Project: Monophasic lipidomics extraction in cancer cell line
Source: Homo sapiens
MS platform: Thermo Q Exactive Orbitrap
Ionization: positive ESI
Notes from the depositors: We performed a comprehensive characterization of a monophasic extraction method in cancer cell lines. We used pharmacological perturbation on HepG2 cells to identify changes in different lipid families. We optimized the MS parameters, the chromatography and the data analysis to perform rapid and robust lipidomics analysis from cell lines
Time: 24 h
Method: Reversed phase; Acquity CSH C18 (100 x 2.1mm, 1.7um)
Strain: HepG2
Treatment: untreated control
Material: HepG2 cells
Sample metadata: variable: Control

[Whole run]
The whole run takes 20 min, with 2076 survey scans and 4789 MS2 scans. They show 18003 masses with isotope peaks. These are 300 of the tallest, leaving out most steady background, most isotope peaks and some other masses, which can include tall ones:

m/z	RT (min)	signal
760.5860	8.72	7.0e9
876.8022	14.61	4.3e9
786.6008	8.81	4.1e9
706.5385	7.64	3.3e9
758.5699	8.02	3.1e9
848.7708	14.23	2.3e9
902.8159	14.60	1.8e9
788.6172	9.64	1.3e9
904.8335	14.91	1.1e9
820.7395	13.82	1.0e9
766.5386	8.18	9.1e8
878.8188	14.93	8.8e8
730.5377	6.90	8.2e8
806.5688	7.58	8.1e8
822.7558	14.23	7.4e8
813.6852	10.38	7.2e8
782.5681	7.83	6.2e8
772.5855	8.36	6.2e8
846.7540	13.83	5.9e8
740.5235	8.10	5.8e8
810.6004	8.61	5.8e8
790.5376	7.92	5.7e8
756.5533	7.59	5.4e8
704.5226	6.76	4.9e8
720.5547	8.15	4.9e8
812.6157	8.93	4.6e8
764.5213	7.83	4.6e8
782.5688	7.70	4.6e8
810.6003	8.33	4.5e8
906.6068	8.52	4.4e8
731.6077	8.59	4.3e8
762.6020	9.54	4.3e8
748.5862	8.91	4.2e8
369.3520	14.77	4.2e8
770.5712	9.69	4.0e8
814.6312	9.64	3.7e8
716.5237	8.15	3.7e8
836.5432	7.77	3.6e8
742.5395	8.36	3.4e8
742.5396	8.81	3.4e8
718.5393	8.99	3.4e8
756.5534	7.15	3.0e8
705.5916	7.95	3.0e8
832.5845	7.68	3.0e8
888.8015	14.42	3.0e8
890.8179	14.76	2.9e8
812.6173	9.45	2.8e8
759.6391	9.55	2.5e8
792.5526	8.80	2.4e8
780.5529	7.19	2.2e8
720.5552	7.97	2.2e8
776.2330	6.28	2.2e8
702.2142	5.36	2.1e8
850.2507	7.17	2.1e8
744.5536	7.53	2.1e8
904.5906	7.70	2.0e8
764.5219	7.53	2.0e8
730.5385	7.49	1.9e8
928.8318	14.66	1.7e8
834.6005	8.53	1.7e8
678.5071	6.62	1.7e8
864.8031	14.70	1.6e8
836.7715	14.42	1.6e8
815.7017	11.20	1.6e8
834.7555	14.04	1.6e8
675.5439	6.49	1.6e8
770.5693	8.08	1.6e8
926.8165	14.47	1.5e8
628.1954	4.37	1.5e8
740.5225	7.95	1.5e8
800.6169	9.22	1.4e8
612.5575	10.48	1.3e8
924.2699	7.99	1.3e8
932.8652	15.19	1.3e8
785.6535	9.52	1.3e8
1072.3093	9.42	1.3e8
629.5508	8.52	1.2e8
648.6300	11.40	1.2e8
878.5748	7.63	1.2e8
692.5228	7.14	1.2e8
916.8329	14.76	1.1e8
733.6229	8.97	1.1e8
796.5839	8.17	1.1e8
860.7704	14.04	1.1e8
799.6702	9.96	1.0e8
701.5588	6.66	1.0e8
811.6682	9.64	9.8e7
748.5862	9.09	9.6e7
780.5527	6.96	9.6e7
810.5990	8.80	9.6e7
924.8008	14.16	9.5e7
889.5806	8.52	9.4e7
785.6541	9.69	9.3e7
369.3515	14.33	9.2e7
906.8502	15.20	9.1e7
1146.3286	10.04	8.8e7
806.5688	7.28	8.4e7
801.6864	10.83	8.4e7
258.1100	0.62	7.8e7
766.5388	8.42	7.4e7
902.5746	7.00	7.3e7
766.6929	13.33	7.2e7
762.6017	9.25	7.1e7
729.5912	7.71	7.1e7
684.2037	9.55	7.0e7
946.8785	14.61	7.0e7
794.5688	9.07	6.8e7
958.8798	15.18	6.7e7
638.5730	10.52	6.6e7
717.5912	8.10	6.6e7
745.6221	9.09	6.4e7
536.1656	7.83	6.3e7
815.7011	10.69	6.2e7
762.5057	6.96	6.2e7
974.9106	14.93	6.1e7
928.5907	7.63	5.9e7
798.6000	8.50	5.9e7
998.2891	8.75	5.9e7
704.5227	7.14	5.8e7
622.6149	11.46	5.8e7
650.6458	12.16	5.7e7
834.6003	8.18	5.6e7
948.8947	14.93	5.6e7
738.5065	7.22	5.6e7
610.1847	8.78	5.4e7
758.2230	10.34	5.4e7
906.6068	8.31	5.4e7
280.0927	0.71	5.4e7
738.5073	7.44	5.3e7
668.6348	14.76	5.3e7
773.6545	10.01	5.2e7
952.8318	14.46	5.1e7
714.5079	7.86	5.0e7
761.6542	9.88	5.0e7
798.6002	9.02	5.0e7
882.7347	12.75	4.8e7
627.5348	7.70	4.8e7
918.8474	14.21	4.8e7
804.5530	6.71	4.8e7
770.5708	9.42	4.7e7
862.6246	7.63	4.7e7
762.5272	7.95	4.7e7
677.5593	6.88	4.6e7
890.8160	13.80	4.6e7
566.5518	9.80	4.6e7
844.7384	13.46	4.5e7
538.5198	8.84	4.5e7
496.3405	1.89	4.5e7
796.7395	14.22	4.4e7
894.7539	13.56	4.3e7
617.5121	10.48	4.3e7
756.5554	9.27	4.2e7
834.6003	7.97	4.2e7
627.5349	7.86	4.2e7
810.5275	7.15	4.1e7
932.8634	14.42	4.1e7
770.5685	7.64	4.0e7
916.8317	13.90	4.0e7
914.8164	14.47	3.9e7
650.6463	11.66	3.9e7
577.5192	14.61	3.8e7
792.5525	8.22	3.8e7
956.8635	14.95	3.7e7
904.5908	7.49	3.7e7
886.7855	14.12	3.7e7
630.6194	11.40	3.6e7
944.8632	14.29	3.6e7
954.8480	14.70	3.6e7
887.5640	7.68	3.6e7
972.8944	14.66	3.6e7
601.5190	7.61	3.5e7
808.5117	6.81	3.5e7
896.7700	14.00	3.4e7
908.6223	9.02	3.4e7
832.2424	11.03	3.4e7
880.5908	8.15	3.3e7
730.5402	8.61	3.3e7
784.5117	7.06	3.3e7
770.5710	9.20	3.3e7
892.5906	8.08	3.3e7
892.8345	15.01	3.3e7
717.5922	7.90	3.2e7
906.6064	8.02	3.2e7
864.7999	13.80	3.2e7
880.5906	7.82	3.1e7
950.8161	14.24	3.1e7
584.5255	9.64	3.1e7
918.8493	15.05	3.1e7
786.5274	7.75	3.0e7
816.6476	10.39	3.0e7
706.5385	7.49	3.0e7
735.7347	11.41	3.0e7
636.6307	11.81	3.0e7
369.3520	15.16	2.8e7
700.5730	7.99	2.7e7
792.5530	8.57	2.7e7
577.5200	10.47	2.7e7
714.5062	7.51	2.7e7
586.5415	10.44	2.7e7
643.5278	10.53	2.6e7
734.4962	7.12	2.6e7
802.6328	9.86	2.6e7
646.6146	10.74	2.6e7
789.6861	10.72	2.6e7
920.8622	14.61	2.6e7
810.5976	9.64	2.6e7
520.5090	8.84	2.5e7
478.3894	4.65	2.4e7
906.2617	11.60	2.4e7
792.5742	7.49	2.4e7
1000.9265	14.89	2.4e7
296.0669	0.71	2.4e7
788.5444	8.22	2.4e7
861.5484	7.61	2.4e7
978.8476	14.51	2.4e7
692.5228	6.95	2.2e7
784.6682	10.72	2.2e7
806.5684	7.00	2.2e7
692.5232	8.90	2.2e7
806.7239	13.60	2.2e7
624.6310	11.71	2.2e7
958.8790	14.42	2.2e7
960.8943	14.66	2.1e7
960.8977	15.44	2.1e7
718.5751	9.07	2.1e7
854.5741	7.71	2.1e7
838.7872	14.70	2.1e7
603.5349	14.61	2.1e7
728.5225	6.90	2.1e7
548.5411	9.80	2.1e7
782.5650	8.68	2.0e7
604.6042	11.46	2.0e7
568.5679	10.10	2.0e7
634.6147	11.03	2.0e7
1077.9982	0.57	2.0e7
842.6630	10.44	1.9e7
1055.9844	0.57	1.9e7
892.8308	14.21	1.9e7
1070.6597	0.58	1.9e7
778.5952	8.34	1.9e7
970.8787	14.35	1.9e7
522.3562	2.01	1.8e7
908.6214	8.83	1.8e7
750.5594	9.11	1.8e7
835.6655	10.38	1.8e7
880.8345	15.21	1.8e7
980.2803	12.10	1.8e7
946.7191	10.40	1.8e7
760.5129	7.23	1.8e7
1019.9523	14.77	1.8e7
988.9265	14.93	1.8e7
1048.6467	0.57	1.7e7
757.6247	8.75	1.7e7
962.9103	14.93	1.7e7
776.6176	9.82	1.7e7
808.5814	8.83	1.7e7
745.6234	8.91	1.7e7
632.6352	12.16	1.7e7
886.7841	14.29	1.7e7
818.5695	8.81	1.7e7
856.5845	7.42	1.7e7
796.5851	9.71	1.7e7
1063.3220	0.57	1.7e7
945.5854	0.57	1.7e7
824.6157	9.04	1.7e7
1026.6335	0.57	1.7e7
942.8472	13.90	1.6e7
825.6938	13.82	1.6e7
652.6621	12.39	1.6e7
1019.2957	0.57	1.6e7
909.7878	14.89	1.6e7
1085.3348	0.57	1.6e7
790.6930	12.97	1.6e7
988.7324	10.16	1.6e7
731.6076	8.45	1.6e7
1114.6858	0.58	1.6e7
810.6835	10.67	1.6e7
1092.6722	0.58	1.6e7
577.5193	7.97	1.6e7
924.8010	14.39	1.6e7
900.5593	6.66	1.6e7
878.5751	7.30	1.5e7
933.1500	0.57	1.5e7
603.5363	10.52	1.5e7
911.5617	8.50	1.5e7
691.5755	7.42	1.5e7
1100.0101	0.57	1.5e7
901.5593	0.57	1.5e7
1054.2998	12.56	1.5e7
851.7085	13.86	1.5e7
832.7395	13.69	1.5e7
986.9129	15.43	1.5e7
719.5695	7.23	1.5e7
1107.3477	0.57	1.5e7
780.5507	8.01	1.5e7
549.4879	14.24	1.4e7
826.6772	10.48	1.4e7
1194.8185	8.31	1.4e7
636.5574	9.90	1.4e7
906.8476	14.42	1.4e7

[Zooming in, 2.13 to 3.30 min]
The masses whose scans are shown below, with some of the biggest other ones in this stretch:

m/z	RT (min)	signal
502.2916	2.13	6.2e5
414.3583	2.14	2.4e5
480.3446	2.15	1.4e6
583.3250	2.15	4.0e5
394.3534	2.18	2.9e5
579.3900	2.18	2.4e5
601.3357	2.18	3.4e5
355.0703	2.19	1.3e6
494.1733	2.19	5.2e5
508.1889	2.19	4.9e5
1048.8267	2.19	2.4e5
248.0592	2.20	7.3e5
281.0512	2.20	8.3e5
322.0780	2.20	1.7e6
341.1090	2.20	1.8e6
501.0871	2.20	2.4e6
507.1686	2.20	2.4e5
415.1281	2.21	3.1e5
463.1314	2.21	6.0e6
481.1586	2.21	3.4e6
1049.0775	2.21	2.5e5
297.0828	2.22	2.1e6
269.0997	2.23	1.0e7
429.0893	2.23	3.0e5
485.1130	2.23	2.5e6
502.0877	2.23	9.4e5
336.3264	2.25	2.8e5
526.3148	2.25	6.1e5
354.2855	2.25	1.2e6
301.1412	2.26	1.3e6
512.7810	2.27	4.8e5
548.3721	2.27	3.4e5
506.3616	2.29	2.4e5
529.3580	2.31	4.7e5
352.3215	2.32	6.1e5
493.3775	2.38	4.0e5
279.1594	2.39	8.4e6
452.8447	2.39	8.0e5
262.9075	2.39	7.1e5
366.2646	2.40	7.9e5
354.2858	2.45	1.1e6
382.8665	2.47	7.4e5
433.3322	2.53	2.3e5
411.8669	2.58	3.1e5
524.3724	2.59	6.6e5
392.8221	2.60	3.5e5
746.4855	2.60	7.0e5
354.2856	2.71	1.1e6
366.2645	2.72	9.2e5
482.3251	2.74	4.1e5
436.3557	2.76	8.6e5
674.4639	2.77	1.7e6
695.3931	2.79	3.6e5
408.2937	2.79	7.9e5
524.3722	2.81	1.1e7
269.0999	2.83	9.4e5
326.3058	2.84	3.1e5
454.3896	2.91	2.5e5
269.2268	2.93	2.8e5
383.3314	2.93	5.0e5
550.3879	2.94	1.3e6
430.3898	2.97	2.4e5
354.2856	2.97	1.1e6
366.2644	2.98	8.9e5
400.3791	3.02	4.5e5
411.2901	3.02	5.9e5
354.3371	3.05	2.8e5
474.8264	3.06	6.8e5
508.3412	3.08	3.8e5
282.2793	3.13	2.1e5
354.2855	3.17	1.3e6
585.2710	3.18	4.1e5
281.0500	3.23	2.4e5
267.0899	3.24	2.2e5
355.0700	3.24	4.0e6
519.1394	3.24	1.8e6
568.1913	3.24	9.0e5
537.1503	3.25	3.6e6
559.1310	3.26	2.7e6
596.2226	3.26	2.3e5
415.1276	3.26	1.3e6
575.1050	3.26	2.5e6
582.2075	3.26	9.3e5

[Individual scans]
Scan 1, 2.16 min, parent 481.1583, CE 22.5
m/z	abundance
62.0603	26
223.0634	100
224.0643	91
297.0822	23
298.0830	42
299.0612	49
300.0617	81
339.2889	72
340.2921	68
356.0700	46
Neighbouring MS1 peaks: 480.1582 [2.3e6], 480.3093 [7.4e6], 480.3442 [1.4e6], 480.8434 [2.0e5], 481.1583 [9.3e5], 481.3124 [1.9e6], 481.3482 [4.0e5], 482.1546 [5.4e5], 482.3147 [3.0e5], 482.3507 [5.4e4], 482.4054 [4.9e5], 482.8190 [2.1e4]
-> By mass alone: 62.0603 C2H8NO+. The spectrum may be mixed.

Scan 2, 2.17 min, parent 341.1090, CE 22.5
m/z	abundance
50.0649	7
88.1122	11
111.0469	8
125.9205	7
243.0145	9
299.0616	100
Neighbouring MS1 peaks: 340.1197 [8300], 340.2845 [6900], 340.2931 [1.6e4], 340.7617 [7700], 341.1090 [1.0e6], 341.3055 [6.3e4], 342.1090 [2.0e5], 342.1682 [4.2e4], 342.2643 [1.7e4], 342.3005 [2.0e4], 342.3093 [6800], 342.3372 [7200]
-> Mass differences fit C3H6 to 299.0616. By mass alone: 88.1122 C5H14N+.

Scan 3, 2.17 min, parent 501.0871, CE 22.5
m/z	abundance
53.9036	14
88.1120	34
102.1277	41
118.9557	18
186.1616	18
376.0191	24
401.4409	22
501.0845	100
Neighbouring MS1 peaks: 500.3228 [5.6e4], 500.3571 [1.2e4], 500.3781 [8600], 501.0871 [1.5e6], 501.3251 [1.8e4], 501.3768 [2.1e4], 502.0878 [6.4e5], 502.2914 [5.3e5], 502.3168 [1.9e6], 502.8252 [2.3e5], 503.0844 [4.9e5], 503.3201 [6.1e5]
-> Ion formula C23H21F3KN2O3S+; adduct and structure open. Another ion of the same compound would help confirm this.
Peaks:
- m/z 88.1120 C5H14N+
- m/z 102.1277 C6H16N+
- m/z 118.9557 CH4KO2S+
- m/z 501.0845 C23H21F3KN2O3S+ precursor

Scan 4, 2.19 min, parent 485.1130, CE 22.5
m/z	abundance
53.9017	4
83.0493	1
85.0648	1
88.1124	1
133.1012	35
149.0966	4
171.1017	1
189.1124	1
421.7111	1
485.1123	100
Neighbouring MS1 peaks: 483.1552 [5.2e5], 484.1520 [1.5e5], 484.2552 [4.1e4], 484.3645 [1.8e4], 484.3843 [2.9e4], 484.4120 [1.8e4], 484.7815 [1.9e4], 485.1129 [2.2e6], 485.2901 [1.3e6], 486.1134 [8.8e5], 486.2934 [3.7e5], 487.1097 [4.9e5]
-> Comes out with scan 3, and the two masses fit one molecule, C23H21F3N2O3S, as [M+K]+ there and [M+Na]+ here. That would make the ion C23H21F3N2NaO3S+.
Peaks:
- m/z 133.1012 C10H13+
- m/z 485.1123 C23H21F3N2NaO3S+ precursor

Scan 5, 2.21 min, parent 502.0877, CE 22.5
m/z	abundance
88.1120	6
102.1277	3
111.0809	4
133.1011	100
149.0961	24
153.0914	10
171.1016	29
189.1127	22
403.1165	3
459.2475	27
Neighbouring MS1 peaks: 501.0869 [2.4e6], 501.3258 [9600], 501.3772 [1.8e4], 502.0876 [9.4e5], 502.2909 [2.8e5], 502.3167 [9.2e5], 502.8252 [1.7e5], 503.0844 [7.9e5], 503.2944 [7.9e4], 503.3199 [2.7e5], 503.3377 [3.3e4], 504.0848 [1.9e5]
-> Tentative formulas, best first: C21H22NNaO10P+ 0.10. By mass alone: 133.1011 C10H13+, 88.1120 C5H14N+. The spectrum may be mixed.

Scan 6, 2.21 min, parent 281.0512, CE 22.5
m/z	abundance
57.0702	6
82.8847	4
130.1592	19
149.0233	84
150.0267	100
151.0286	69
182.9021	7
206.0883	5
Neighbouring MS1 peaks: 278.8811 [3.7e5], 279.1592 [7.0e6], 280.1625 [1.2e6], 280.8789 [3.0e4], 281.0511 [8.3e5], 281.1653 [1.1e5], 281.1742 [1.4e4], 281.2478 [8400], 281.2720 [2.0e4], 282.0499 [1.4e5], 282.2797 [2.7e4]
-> By mass alone: 57.0702 C4H9+.

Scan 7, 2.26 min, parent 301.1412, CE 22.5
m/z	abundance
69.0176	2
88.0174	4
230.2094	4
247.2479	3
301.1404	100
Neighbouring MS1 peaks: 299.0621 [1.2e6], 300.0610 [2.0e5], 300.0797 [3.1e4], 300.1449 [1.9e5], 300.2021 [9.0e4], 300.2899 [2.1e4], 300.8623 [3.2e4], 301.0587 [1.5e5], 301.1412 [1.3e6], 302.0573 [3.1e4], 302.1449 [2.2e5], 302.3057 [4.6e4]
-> Ion formula C16H22NaO4+; adduct and structure open. Another ion of the same compound would help confirm this.

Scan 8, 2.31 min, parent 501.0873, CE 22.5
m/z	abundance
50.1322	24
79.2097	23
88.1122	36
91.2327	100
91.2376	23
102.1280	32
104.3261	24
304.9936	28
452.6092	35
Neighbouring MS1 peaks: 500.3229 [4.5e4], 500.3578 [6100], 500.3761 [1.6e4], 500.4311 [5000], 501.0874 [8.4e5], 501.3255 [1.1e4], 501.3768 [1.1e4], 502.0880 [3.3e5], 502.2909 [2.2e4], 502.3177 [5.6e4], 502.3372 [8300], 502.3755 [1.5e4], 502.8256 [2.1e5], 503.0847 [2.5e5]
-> Ion formula probably C23H21F3KN2O3S+. Another ion of the same compound would help confirm this. Much of the strong signal is not assigned to this ion.

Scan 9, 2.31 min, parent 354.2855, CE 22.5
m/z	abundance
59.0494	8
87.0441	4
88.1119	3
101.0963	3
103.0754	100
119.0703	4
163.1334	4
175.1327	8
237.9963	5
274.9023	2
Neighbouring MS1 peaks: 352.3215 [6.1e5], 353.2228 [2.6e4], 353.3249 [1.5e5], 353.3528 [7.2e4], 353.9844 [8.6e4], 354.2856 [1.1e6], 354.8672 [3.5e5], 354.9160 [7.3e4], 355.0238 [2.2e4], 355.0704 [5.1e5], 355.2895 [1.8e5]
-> C17H40NO6+; most likely C17H36O6 as [M+NH4]+. No structure assigned. Class: Organooxygen compounds.
Possible structures for C17H36O6 [M+NH4]+ (probability):
- CCCCOCCOCCOCOCCOCCOCCCC (28%)
- something else (72%)
Peaks:
- m/z 59.0494 C3H7O+
- m/z 103.0754 C5H11O2+
- m/z 119.0703 C5H11O3+
- m/z 175.1327 C9H19O3+

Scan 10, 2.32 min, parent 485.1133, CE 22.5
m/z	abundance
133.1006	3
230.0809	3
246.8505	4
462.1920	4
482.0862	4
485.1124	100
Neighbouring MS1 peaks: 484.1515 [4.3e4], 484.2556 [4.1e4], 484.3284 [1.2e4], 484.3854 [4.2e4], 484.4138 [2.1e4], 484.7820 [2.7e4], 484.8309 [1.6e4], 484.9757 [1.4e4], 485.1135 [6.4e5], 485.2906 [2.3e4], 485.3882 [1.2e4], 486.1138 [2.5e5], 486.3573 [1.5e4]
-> Comes out with scan 3, and the two masses fit one molecule, C23H21F3N2O3S, as [M+K]+ there and [M+Na]+ here. The ion is then C23H21F3N2NaO3S+.

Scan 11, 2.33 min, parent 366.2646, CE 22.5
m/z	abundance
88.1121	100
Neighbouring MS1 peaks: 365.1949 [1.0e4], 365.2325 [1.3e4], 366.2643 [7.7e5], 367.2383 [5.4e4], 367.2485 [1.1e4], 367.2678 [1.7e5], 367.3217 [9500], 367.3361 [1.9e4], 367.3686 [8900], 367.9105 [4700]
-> Ion formula probably C21H36NO4+.
Possible structures for C21H32O4 [M+NH4]+ (probability):
- CC(=O)C1(O)CCC2C3CCC4CC(O)CCC4(C)C3C(=O)CC21C (11%)
- something else (89%)
Peaks:
- m/z 88.1121 C5H14N+

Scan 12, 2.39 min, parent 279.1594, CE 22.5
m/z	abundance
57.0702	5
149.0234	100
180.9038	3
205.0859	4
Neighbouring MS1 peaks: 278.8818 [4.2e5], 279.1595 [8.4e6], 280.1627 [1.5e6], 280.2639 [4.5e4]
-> [M+H]+ of C16H22O4; a weak lead is Dibutyl phthalate, CCCCOC(=O)c1ccccc1C(=O)OCCCC or something close to it.
Possible structures for C16H22O4 [M+H]+ (probability):
- Dibutyl phthalate, CCCCOC(=O)c1ccccc1C(=O)OCCCC (38%)
- Butyl isobutyl phthalate, CCCCOC(=O)c1ccccc1C(=O)OCC(C)C (8%)
- Octyl hydrogen phthalate, CCCCCCCCOC(=O)c1ccccc1C(=O)O (5%)
- Diisobutyl phthalate, CC(C)COC(=O)c1ccccc1C(=O)OCC(C)C (3%)
- something else (46%)
Peaks:
- m/z 57.0702 C4H9+
- m/z 149.0234 C8H5O3+

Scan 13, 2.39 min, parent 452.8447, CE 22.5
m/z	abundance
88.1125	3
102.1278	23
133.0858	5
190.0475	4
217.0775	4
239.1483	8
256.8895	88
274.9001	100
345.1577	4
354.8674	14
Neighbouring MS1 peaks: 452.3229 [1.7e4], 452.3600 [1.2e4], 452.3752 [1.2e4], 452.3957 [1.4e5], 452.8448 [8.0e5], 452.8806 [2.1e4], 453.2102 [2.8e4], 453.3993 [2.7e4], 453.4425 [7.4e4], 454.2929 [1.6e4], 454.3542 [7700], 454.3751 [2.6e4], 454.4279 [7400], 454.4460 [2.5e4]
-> Reads as inorganic or metal-containing ion.

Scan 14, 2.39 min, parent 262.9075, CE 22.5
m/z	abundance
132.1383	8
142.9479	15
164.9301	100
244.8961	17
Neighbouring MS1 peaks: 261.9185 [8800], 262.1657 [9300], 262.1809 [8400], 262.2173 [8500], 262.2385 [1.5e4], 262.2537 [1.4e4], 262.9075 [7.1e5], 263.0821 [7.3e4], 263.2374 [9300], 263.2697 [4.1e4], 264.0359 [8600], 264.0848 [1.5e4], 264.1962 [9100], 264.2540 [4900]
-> Reads as inorganic or metal-containing ion.

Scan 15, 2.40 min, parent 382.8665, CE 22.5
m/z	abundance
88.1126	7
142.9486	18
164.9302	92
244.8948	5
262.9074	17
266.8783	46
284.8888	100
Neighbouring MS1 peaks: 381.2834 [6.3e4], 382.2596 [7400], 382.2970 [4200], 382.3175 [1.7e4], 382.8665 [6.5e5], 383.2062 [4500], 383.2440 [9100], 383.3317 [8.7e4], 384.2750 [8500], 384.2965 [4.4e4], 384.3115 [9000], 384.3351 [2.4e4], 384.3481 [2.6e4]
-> Reads as inorganic or metal-containing ion.

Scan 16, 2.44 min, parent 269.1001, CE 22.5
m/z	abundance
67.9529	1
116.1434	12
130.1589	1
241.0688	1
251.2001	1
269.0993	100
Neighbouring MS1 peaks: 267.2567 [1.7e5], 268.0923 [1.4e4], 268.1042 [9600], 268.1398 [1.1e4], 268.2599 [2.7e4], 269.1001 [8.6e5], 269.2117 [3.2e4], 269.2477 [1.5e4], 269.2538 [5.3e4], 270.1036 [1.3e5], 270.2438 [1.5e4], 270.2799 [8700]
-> Unassigned.

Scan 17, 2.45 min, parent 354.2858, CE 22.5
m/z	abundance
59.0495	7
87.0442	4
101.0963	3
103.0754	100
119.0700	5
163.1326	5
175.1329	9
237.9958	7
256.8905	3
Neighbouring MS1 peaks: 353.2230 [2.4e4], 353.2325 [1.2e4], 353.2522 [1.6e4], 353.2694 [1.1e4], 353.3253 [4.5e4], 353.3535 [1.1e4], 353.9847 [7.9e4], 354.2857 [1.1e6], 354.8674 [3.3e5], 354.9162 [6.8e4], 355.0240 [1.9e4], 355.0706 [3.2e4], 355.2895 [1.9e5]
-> C17H40NO6+; most likely C17H36O6 as [M+NH4]+. No structure assigned. Class: Organooxygen compounds.
Possible structures for C17H36O6 [M+NH4]+ (probability):
- CCCCOCCOCCOCOCCOCCOCCCC (28%)
- something else (72%)
Peaks:
- m/z 59.0495 C3H7O+
- m/z 87.0442 C4H7O2+
- m/z 103.0754 C5H11O2+
- m/z 119.0700 C5H11O3+
- m/z 163.1326 C8H19O3+
- m/z 175.1329 C9H19O3+

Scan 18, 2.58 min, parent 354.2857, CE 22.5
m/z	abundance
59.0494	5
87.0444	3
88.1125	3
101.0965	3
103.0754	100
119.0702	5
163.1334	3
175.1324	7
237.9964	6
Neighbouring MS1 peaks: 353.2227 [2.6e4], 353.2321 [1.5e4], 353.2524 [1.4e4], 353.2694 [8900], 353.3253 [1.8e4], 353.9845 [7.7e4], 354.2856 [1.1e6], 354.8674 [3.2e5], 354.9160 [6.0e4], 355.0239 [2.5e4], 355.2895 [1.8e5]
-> C17H40NO6+; most likely C17H36O6 as [M+NH4]+. No structure assigned. Class: Organooxygen compounds.
Possible structures for C17H36O6 [M+NH4]+ (probability):
- CCCCOCCOCCOCOCCOCCOCCCC (28%)
- something else (72%)
Peaks:
- m/z 59.0494 C3H7O+
- m/z 103.0754 C5H11O2+
- m/z 119.0702 C5H11O3+
- m/z 175.1324 C9H19O3+

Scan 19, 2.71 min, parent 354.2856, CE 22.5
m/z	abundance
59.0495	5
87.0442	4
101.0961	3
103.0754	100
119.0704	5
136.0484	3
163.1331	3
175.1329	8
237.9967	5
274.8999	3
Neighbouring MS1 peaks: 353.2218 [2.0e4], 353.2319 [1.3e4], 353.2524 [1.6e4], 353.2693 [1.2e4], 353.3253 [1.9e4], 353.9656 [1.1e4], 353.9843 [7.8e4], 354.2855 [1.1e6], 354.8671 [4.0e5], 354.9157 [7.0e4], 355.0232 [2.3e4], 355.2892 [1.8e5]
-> C17H40NO6+; most likely C17H36O6 as [M+NH4]+. No structure assigned.
Possible structures for C17H36O6 [M+NH4]+ (probability):
- CCCCOCCOCCOCOCCOCCOCCCC (28%)
- something else (72%)
Peaks:
- m/z 59.0495 C3H7O+
- m/z 87.0442 C4H7O2+
- m/z 103.0754 C5H11O2+
- m/z 119.0704 C5H11O3+
- m/z 175.1329 C9H19O3+

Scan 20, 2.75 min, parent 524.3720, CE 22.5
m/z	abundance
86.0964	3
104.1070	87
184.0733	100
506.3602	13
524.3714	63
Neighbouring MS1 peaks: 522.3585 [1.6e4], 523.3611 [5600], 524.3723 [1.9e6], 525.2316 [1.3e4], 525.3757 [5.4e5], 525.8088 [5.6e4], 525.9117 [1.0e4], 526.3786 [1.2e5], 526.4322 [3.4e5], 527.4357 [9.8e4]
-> [M+H]+ of LPC 18:0, C26H54NO7P (rule-based lipid annotation).
Peaks:
- m/z 104.1070 C5H14NO+
- m/z 184.0733 C5H15NO4P+
- m/z 506.3602 C26H53NO6P+ loss of H2O
- m/z 524.3714 C26H55NO7P+ precursor

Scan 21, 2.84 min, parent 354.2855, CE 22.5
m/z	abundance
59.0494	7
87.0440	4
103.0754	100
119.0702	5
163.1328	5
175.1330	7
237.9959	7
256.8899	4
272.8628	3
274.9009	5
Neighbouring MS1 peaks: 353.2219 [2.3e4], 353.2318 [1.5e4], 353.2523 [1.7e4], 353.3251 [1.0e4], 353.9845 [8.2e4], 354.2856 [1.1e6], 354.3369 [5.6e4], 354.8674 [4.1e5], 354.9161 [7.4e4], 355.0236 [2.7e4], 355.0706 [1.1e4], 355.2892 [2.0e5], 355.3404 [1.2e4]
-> C17H40NO6+; most likely C17H36O6 as [M+NH4]+. No structure assigned.
Possible structures for C17H36O6 [M+NH4]+ (probability):
- CCCCOCCOCCOCOCCOCCOCCCC (28%)
- something else (72%)
Peaks:
- m/z 59.0494 C3H7O+
- m/z 87.0440 C4H7O2+
- m/z 103.0754 C5H11O2+
- m/z 119.0702 C5H11O3+
- m/z 163.1328 C8H19O3+
- m/z 175.1330 C9H19O3+

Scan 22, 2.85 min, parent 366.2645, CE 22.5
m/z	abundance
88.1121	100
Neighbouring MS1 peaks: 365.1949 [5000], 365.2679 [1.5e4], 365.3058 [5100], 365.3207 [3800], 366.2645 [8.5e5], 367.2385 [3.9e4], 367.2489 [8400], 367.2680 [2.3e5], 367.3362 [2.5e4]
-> Ion formula C21H36NO4+; adduct and structure open. This scan alone may not settle the call.
Possible structures for C21H32O4 [M+NH4]+ (probability):
- CC(=O)C1(O)CCC2C3CCC4CC(O)CCC4(C)C3C(=O)CC21C (10%)
- something else (90%)
Peaks:
- m/z 88.1121 C5H14N+

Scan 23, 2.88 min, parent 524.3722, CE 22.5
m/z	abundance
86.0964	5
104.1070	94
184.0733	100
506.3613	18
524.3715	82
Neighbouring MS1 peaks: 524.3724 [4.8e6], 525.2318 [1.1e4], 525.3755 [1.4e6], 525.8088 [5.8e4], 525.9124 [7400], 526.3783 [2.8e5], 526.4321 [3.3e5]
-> [M+H]+ of LPC 18:0, C26H54NO7P (rule-based lipid annotation).
Peaks:
- m/z 86.0964 C5H12N+
- m/z 104.1070 C5H14NO+
- m/z 184.0733 C5H15NO4P+
- m/z 506.3613 C26H53NO6P+ loss of H2O
- m/z 524.3715 C26H55NO7P+ precursor

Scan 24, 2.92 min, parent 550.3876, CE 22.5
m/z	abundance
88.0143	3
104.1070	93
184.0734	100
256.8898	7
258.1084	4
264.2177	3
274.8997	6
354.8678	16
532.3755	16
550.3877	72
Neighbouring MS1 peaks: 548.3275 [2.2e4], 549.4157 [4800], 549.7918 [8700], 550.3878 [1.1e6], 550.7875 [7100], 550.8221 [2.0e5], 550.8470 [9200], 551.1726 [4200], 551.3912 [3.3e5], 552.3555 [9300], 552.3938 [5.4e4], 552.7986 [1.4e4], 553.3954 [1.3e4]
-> [M+H]+ of LPC 20:1, C28H56NO7P (rule-based lipid annotation).
Peaks:
- m/z 104.1070 C5H14NO+
- m/z 184.0734 C5H15NO4P+
- m/z 532.3755 C28H55NO6P+ loss of H2O
- m/z 550.3877 C28H57NO7P+ precursor

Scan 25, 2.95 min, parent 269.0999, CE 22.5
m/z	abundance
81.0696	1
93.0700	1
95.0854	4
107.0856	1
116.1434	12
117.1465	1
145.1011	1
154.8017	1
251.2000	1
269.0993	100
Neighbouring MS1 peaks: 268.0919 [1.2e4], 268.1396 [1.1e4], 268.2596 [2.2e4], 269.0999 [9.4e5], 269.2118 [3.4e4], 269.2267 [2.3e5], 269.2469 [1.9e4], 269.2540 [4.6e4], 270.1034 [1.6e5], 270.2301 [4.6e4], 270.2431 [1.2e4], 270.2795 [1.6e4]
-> By mass alone: 145.1011 C11H13+, 107.0856 C8H11+, 95.0854 C7H11+, 93.0700 C7H9+, 81.0696 C6H9+.

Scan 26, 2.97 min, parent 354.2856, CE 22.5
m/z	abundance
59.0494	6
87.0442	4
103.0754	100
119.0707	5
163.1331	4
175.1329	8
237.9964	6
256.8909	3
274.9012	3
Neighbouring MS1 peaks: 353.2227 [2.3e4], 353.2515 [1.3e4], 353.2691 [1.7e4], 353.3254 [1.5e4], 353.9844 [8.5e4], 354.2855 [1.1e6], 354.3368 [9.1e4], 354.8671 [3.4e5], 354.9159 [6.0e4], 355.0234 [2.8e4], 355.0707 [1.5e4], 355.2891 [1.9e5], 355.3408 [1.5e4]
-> C17H40NO6+; most likely C17H36O6 as [M+NH4]+. No structure assigned.
Possible structures for C17H36O6 [M+NH4]+ (probability):
- CCCCOCCOCCOCOCCOCCOCCCC (28%)
- something else (72%)
Peaks:
- m/z 59.0494 C3H7O+
- m/z 87.0442 C4H7O2+
- m/z 103.0754 C5H11O2+
- m/z 119.0707 C5H11O3+
- m/z 163.1331 C8H19O3+
- m/z 175.1329 C9H19O3+

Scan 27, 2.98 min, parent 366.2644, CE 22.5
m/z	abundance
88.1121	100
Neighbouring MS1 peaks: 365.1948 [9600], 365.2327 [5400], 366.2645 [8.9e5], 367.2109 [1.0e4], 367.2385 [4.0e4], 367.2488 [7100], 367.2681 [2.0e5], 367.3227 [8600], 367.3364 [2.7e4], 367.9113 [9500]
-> Ion formula C21H36NO4+; adduct and structure open.
Possible structures for C21H32O4 [M+NH4]+ (probability):
- CC(=O)C1(O)CCC2C3CCC4CC(O)CCC4(C)C3C(=O)CC21C (11%)
- something else (89%)
Peaks:
- m/z 88.1121 C5H14N+

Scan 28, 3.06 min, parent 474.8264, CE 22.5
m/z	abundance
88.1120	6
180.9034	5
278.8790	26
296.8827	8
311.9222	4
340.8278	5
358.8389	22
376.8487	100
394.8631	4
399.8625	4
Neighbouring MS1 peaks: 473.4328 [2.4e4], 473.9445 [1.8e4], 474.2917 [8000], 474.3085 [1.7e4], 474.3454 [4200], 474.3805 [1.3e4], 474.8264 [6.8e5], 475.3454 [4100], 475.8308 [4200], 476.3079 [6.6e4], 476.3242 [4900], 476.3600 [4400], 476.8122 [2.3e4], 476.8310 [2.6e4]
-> Reads as inorganic or metal-containing ion.

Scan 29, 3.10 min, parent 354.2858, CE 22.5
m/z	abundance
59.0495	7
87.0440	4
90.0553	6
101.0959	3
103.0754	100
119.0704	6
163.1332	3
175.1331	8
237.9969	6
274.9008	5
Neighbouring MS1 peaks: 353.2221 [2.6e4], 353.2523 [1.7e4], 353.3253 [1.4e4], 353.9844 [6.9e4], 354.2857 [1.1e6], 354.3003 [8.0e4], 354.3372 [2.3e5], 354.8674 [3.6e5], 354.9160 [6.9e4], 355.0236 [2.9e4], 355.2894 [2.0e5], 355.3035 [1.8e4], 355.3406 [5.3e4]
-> C17H40NO6+; most likely C17H36O6 as [M+NH4]+. No structure assigned.
Possible structures for C17H36O6 [M+NH4]+ (probability):
- CCCCOCCOCCOCOCCOCCOCCCC (28%)
- something else (72%)
Peaks:
- m/z 59.0495 C3H7O+
- m/z 87.0440 C4H7O2+
- m/z 103.0754 C5H11O2+
- m/z 119.0704 C5H11O3+
- m/z 175.1331 C9H19O3+

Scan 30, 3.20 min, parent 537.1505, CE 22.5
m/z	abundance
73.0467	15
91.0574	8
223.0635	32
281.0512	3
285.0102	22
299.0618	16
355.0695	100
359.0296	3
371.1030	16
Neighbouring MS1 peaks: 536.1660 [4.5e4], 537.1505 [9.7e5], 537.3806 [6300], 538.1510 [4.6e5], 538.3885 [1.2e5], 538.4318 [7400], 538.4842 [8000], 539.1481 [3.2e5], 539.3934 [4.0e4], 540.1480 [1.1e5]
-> Reads as siloxane background ion.

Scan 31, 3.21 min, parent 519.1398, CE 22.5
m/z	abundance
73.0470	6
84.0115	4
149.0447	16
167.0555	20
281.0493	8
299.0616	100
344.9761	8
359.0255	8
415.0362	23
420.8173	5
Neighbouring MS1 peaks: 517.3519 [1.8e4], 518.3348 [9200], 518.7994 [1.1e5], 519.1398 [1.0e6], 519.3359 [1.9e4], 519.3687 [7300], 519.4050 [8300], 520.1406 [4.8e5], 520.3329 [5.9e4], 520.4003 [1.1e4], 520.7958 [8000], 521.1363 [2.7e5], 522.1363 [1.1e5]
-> Reads as siloxane background ion.

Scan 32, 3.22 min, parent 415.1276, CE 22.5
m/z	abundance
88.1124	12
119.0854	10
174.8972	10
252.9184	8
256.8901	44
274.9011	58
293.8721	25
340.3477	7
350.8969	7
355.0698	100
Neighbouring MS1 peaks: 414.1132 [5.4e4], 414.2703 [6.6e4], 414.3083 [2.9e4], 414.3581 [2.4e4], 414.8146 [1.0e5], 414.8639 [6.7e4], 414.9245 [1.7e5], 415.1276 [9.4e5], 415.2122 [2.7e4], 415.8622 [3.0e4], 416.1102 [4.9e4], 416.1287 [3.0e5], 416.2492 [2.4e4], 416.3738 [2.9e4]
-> By mass alone: 119.0854 C9H11+, 88.1124 C5H14N+.

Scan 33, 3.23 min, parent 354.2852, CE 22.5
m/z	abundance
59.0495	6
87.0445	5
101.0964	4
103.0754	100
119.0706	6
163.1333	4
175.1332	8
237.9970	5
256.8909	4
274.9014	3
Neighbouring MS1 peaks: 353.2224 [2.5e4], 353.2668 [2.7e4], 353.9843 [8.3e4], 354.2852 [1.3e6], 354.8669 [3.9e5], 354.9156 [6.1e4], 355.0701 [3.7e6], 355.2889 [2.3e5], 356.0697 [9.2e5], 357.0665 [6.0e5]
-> C17H40NO6+; most likely C17H36O6 as [M+NH4]+. No structure assigned.
Possible structures for C17H36O6 [M+NH4]+ (probability):
- CCCCOCCOCCOCOCCOCCOCCCC (28%)
- something else (72%)
Peaks:
- m/z 59.0495 C3H7O+
- m/z 87.0445 C4H7O2+
- m/z 103.0754 C5H11O2+
- m/z 119.0706 C5H11O3+
- m/z 163.1333 C8H19O3+
- m/z 175.1332 C9H19O3+

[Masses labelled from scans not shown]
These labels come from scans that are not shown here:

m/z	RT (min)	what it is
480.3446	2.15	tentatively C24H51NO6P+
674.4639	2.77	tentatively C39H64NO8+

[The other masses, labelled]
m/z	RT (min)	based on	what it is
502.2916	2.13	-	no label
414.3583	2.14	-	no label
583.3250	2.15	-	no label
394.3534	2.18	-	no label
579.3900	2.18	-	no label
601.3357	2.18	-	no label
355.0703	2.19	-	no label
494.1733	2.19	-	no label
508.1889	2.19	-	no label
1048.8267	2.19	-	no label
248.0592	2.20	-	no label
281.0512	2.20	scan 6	no label
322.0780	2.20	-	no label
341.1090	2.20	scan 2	no label
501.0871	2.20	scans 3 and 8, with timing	probably [M+K]+ of the molecule that gives 485.1130 (C23H21F3N2O3S)
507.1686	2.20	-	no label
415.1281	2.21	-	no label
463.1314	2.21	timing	probably [M+H]+ of the molecule that gives 485.1130 (C23H21F3N2O3S)
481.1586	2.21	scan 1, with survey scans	probably an isotope peak of 480.1581
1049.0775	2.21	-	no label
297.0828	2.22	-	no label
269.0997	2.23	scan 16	no label
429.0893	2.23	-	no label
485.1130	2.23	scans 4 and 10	probably C23H21F3N2NaO3S+, which with 463.1314 and 501.0871 fits [M+Na]+ of C23H21F3N2O3S
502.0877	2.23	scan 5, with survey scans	probably an isotope peak of 501.0871
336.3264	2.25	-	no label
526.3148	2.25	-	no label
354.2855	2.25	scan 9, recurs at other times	probably C17H36O6 [M+NH4]+ (perhaps background, or a peak's tail)
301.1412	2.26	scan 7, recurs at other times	probably C16H22NaO4+ (perhaps background, or a peak's tail)
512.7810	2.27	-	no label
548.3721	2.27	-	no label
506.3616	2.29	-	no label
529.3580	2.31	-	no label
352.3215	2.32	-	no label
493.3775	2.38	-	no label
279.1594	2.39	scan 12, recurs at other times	tentatively Dibutyl phthalate or an isomer, C16H22O4 [M+H]+, usually a lab contaminant (perhaps background, or a peak's tail)
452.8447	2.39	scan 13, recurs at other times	probably an inorganic or metal-containing ion (perhaps background, or a peak's tail)
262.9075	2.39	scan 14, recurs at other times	probably an inorganic or metal-containing ion (perhaps background, or a peak's tail)
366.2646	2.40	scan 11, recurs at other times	tentatively C21H36NO4+ (perhaps background, or a peak's tail)
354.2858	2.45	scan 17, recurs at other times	probably C17H36O6 [M+NH4]+ (perhaps background, or a peak's tail)
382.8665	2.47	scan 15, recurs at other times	probably an inorganic or metal-containing ion (perhaps background, or a peak's tail)
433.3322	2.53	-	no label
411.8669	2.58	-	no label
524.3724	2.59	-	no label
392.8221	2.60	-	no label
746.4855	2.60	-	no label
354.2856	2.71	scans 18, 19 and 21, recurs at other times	probably C17H36O6 [M+NH4]+ (perhaps background, or a peak's tail)
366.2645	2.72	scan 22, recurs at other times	probably C21H36NO4+ (perhaps background, or a peak's tail)
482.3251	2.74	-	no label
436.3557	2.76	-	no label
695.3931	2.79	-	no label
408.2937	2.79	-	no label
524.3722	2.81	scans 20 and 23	LPC 18:0, C26H54NO7P [M+H]+
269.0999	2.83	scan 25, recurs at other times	no label (perhaps background, or a peak's tail)
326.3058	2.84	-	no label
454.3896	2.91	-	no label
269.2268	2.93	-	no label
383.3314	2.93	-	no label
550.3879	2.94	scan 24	LPC 20:1, C28H56NO7P [M+H]+
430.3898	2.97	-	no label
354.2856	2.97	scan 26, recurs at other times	probably C17H36O6 [M+NH4]+ (perhaps background, or a peak's tail)
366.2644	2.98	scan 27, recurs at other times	C21H36NO4+ (perhaps background, or a peak's tail)
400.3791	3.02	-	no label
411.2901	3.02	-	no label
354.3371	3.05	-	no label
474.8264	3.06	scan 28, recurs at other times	probably an inorganic or metal-containing ion (perhaps background, or a peak's tail)
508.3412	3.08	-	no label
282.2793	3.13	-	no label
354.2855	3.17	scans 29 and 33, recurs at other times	probably C17H36O6 [M+NH4]+ (perhaps background, or a peak's tail)
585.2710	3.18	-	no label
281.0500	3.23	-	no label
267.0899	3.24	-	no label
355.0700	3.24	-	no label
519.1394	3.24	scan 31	probably a siloxane background ion
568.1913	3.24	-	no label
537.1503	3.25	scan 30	probably a siloxane background ion
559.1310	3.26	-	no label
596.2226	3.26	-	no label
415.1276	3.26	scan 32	no label
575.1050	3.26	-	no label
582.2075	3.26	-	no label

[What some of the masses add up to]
- At 2.23 min, 3 masses probably come from one molecule, C23H21F3N2O3S: 485.1130 [M+Na]+, 463.1314 [M+H]+ and 501.0871 [M+K]+.